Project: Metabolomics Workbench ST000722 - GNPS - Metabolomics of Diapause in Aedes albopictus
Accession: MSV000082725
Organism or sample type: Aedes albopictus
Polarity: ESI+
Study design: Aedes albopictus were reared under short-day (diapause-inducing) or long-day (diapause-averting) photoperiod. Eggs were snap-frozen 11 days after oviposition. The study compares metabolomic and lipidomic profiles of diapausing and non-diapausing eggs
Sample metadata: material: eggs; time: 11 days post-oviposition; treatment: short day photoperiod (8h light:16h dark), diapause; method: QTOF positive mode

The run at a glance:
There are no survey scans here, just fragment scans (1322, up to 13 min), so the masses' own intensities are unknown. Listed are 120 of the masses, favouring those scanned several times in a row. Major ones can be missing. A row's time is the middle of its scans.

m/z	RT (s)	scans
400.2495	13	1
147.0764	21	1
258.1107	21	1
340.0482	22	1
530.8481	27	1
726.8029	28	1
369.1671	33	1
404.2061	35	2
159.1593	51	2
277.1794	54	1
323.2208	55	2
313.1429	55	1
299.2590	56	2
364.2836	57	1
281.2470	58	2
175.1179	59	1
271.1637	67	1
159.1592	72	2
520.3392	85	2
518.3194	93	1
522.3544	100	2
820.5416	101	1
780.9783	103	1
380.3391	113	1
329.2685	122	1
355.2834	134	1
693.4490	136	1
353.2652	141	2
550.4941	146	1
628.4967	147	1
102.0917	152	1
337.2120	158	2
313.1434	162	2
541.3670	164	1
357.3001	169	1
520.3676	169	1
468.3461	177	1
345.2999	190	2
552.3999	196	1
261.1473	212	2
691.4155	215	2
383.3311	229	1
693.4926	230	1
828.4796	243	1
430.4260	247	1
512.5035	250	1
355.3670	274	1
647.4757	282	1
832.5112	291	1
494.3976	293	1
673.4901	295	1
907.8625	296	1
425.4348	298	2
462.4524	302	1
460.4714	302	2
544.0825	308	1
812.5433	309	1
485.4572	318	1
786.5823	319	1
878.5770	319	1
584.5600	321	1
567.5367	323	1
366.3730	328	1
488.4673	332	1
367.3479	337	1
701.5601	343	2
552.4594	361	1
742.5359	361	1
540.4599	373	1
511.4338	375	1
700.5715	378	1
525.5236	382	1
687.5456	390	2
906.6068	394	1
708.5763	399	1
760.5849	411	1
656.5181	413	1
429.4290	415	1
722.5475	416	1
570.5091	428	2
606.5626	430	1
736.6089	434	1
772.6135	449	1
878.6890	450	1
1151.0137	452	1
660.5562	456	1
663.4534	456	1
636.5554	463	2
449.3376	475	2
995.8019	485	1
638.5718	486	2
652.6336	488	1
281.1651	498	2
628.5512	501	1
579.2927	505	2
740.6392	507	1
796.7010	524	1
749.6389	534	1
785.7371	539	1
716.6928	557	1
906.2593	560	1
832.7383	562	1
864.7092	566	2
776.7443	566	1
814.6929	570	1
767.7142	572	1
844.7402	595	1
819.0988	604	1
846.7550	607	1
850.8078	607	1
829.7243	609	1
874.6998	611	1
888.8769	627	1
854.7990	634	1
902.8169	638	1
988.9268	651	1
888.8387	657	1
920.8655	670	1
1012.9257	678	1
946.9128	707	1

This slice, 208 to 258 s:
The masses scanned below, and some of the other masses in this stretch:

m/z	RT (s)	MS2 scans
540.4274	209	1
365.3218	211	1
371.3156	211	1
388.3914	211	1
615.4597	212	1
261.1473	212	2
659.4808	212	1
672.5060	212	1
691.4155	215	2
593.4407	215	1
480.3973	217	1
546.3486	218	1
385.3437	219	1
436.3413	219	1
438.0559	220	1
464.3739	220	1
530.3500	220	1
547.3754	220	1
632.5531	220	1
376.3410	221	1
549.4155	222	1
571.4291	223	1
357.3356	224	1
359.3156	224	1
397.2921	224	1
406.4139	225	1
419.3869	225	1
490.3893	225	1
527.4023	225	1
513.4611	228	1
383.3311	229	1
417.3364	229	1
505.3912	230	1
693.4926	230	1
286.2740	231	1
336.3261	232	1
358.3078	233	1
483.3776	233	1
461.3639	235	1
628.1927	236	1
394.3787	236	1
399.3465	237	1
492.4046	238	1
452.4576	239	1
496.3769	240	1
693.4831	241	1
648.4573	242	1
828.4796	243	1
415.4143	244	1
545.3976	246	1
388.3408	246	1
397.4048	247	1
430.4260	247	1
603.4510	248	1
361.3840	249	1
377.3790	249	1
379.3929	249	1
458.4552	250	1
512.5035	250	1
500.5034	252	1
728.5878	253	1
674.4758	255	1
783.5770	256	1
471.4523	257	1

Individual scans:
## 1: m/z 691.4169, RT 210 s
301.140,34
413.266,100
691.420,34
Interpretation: Best ion formula, uncertain: C40H60NaO8+. (p = 0.90).
Peak formulas, by exact mass:
691.420 = C40H60NaO8+ (precursor)
301.140 = C16H22NaO4+

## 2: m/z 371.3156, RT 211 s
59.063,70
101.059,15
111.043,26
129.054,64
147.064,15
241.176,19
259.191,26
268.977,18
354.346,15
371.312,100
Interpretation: Best ion formula, uncertain: C22H43O4+. The call may need more than this one scan.

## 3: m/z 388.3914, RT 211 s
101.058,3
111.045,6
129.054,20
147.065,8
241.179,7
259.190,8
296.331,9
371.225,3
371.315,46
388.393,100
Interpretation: Best ion formula, uncertain: C27H50N+.

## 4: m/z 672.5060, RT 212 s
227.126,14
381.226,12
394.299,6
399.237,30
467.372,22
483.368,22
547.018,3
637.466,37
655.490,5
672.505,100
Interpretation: Best ion formula, uncertain: C37H70NO9+.
Peak formulas, by exact mass:
672.505 = C37H70NO9+ (precursor)
637.466 = C37H65O8+ (loss of H2O + NH3)
483.368 = C28H51O6+
467.372 = C28H51O5+
399.237 = C21H35O7+
227.126 = C12H19O4+

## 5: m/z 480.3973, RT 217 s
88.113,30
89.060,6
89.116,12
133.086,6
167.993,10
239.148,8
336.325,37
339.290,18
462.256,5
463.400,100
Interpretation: By mass alone: 133.086 C6H13O3+, 89.060 C4H9O2+. No formula scored well. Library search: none.

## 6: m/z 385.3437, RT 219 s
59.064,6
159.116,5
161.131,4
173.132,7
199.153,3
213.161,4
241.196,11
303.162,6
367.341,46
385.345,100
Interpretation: By mass alone: 173.132 C13H17+, 159.116 C12H15+. No formula scored well. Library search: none.

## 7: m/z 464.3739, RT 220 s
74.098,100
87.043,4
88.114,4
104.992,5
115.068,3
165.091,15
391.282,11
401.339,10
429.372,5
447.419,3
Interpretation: Reads as siloxane background ion. This scan alone may not settle the call. (p = 0.93)

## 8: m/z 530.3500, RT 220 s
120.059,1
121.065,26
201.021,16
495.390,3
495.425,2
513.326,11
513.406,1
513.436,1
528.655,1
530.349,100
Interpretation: Ion C28H52NO6S+, likely [M+NH4]+ of C28H48O6S; structure open. (p = 0.94). Likely class: Organic sulfuric acids and derivatives.
Chance of each structure for C28H48O6S [M+NH4]+:
CCCCCCCCCCCCCCCCCCCC(=O)OCCc1ccc(OS(=O)(=O)O)cc1 (in silico) 21%
none of these 79%
Peak formulas, by exact mass:
530.349 = C28H52NO6S+ (precursor)
513.326 = C28H49O6S+ (loss of NH3)
201.021 = C8H9O4S+
121.065 = C8H9O+

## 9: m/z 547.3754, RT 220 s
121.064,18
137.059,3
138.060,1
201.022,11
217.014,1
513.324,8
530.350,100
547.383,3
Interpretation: Losses from the precursor: NH3 to 530.350. Formula candidates: C31H51N2O6+ 0.28. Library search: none.

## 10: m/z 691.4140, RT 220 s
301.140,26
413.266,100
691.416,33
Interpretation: Best ion formula, uncertain: C40H60NaO8+. This scan alone may not settle the call. (p = 0.85).
Peak formulas, by exact mass:
691.416 = C40H60NaO8+ (precursor)
301.140 = C16H22NaO4+

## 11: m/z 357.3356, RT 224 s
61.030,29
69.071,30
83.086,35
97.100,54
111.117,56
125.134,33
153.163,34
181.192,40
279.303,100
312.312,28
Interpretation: Ion C22H45O3+, likely [M+H]+ of C22H44O3; structure open. (p = 0.87).
Chance of each structure for C22H44O3 [M+H]+:
2-hydroxyicosyl acetate, CCCCCCCCCCCCCCCCCCC(O)COC(C)=O 8%
[(7R,11R)-3-hydroxy-3,7,11,15-tetramethylhexadecyl] acetate, CC(=O)OCCC(C)(O)CCCC(C)CCCC(C)CCCC(C)C 5%
20-hydroxyicosyl acetate, CC(=O)OCCCCCCCCCCCCCCCCCCCCO 4%
none of these 83%
Peak formulas, by exact mass:
279.303 = C20H39+ (loss of C2H6O3)
153.163 = C11H21+
111.117 = C8H15+
97.100 = C7H13+
83.086 = C6H11+

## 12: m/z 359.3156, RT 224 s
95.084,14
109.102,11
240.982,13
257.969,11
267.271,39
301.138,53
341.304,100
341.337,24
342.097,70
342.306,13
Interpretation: Losses from the precursor: H2O to 341.304. By mass alone: 109.102 C8H13+. No formula scored well. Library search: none.

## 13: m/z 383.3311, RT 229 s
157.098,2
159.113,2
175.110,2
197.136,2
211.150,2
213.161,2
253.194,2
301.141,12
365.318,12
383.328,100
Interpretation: Best ion formula, uncertain: C27H43O+. The call may need more than this one scan.

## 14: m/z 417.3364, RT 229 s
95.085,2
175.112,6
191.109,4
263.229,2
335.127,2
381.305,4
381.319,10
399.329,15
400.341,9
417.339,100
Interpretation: The ion is C27H45O3+.

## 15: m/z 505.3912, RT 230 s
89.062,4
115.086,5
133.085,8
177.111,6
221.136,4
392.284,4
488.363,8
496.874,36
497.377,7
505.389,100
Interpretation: Losses from the precursor: NH3 to 488.363. By mass alone: 115.086 C5H11N2O+. No formula scored well. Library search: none.

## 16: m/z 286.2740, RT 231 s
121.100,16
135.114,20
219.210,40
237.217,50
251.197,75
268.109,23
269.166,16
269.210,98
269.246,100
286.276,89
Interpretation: Losses from the precursor: NH3 to 269.246. No formula scored well. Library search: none.

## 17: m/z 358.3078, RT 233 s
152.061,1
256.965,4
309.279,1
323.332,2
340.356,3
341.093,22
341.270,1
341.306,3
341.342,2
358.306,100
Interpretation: The ion is C22H41NNaO+. This ion alone may not settle the call.

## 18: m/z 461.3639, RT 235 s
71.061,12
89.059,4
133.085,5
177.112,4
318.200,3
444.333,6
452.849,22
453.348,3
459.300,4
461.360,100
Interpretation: By mass alone: 89.059 C4H9O2+, 71.061 C3H7N2+. Possible markers: 89.059 (polyethylene glycol unit). No formula scored well. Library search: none.

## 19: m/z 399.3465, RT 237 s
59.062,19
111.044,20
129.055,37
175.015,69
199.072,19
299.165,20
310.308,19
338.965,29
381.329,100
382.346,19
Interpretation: By mass alone: 111.044 C6H7O2+. No formula scored well. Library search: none.

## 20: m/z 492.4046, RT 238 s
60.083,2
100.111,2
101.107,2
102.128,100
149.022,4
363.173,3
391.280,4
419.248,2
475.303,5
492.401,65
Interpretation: By mass alone: 102.128 C6H16N+. Formula candidates: C30H54NO4+ 0.64. If right, neutral C30H53NO4, [M+H]+. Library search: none.

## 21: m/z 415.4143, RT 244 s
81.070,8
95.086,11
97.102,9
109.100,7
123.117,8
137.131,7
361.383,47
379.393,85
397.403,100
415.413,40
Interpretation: Ion C26H55O3+, likely [M+H]+ of C26H54O3; structure open. (p = 0.97). Likely class: Fatty Acyls.
Chance of each structure for C26H54O3 [M+H]+:
hexacosane-1,2,3-triol, CCCCCCCCCCCCCCCCCCCCCCCC(O)C(O)CO 9%
hexacosane-1,3,25-triol, CC(O)CCCCCCCCCCCCCCCCCCCCCC(O)CCO 8%
OCCCCCCCCCCCCCCCCCCCCCCCCC(O)CO (in silico) 5%
none of these 78%
Peak formulas, by exact mass:
415.413 = C26H55O3+ (precursor)
397.403 = C26H53O2+ (loss of H2O)
379.393 = C26H51O+ (loss of 2 H2O)
361.383 = C26H49+ (loss of 3 H2O)
137.131 = C10H17+
123.117 = C9H15+
109.100 = C8H13+
95.086 = C7H11+
81.070 = C6H9+

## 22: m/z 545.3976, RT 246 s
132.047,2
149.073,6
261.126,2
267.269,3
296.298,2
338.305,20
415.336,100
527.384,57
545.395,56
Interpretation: Ion C29H57N2O5S+, likely [M+H]+ of C29H56N2O5S; structure open. (p = 0.94). Likely class: Fatty Acyls.
Chance of each structure for C29H56N2O5S [M+H]+:
CCCCCCCCCCCCCCCCCC(=O)SCCNC(=O)CCNC(=O)C(O)C(C)(C)CO (in silico) 17%
none of these 83%
Peak formulas, by exact mass:
545.395 = C29H57N2O5S+ (precursor)
527.384 = C29H55N2O4S+ (loss of H2O)
415.336 = C23H47N2O2S+
338.305 = C21H40NO2+
149.073 = C5H13N2OS+

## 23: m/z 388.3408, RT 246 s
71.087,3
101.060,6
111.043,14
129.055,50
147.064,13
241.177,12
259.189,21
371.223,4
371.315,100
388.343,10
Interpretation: The ion is C22H46NO4+. (p = 1.00). Likely class: Fatty Acyls.
Peak formulas, by exact mass:
388.343 = C22H46NO4+ (precursor)
371.315 = C22H43O4+ (loss of NH3)
259.189 = C14H27O4+
147.064 = C6H11O4+
129.055 = C6H9O3+
111.043 = C6H7O2+
101.060 = C5H9O2+

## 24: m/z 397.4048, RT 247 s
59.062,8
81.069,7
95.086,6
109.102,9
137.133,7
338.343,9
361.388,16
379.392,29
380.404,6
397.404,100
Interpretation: Comes out with scan 21, and the two masses fit one molecule, C26H54O3, as [M+H]+ there and [M+H-H2O]+ here. So this ion is probably C26H53O2+.

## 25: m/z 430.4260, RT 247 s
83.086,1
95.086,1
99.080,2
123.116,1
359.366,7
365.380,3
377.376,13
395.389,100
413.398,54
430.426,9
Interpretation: The ion is C26H56NO3+. (p = 1.00).
Peak formulas, by exact mass:
430.426 = C26H56NO3+ (precursor)
413.398 = C26H53O3+ (loss of NH3)
395.389 = C26H51O2+ (loss of H2O + NH3)
377.376 = C26H49O+ (loss of 2 H2O + NH3)
359.366 = C26H47+

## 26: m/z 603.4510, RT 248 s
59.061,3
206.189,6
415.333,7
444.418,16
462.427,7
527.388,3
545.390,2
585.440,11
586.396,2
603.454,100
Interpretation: Losses from the precursor: H2O to 585.440. Formula candidates: C39H59N2O3+ 0.87. If right, neutral C39H58N2O3, [M+H]+. Assuming C39H59N2O3+: assigned product ions: 585.440 C39H57N2O2+, 527.388 C37H51O2+, 444.418 C30H54NO+, 206.189 C14H24N+, 59.061 C2H7N2+. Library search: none.

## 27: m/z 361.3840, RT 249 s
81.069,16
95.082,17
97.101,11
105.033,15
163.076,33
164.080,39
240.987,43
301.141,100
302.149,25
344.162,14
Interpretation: By mass alone: 97.101 C7H13+, 81.069 C6H9+. No formula scored well. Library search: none.

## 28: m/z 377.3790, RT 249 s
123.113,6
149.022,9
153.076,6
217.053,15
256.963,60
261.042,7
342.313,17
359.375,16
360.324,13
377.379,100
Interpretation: No formula scored well. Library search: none.

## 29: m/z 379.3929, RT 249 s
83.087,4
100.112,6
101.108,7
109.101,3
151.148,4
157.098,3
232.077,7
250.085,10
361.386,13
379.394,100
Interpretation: Comes out with scan 21, and together they fit one molecule, C26H54O3, as [M+H]+ there and [M+H-2H2O]+ here. So this ion is probably C26H51O+.

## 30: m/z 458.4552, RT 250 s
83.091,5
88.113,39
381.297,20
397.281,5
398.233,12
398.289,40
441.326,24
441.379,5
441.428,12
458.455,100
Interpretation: Losses from the precursor: NH3 to 441.428. By mass alone: 88.113 C5H14N+. No formula scored well. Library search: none.

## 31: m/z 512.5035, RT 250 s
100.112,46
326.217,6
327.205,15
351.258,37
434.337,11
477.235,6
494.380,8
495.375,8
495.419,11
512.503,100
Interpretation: Best ion formula, uncertain: C32H66NO3+.

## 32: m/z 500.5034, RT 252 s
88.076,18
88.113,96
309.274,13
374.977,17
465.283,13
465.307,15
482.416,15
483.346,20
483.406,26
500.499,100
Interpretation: Best ion formula, uncertain: C31H66NO3+.

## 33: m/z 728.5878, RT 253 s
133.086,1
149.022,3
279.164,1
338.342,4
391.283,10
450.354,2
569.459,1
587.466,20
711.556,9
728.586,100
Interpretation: Ion C38H82NO11+, likely [M+NH4]+ of C38H78O11; structure open.

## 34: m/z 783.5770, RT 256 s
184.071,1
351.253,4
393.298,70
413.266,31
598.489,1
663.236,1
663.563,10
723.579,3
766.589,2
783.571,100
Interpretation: Ion C46H80NaO8+, likely [M+Na]+ of C46H80O8; structure open. (p = 0.81).
Peak formulas, by exact mass:
783.571 = C46H80NaO8+ (precursor)
351.253 = C21H35O4+

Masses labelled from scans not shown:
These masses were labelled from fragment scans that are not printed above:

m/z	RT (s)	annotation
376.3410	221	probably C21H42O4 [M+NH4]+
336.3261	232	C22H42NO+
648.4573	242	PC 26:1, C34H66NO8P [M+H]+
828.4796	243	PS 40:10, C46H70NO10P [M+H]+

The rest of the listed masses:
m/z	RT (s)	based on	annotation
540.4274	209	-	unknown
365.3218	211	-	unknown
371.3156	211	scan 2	tentatively C22H43O4+
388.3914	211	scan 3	tentatively C27H50N+
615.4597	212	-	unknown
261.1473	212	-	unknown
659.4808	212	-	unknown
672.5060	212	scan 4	tentatively C37H70NO9+
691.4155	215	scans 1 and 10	tentatively C40H60NaO8+
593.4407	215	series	probably a PEG-type polymer or detergent, one of a series 44.026 Da apart in neutral mass
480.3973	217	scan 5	unknown
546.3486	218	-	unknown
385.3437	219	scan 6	unknown
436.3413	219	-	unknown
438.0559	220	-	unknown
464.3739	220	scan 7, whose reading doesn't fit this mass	unknown
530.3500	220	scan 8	probably C28H48O6S [M+NH4]+
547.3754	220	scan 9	unknown
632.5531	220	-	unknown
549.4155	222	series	probably a PEG-type polymer or detergent, one of a series 44.026 Da apart in neutral mass
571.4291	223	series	probably a PEG-type polymer or detergent, one of a series 44.026 Da apart in neutral mass
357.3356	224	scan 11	probably C22H44O3 [M+H]+
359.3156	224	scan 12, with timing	probably [M+H]+ of the molecule that gives 376.3410 (C21H42O4)
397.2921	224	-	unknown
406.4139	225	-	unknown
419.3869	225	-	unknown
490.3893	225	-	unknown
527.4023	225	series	probably a PEG-type polymer or detergent, one of a series 44.026 Da apart in neutral mass
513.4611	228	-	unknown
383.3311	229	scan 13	tentatively C27H43O+
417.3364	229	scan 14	probably C27H45O3+, in a PEG-type series, so probably a contaminant
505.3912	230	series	probably a PEG-type polymer or detergent, one of a series 44.026 Da apart in neutral mass
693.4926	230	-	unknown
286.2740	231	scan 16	unknown
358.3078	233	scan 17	probably C22H41NNaO+
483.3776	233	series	probably a PEG-type polymer or detergent, one of a series 44.026 Da apart in neutral mass
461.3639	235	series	probably a PEG-type polymer or detergent, one of a series 44.026 Da apart in neutral mass
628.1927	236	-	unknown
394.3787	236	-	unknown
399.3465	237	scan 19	unknown
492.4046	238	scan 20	unknown
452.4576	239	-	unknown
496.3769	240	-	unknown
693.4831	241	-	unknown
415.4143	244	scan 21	probably C26H54O3 [M+H]+
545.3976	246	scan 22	probably C29H56N2O5S [M+H]+
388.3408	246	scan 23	C22H46NO4+
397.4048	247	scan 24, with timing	probably [M+H-H2O]+ of the molecule that gives 415.4143 (C26H54O3)
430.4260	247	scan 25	C26H56NO3+
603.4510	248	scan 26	unknown
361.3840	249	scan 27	unknown
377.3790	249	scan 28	unknown
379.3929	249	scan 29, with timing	probably [M+H-2H2O]+ of the molecule that gives 415.4143 (C26H54O3)
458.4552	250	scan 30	unknown
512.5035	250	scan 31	tentatively C32H66NO3+
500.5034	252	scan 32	tentatively C31H66NO3+
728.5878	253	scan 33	probably C38H78O11 [M+NH4]+
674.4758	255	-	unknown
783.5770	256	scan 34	probably C46H80O8 [M+Na]+
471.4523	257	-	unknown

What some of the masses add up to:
- At 221 s, 2 masses probably come from one molecule, C21H42O4: 376.3410 [M+NH4]+ and 359.3156 [M+H]+.
- At 244 s, 3 masses probably come from one molecule, C26H54O3: 415.4143 [M+H]+, 397.4048 [M+H-H2O]+ and 379.3929 [M+H-2H2O]+.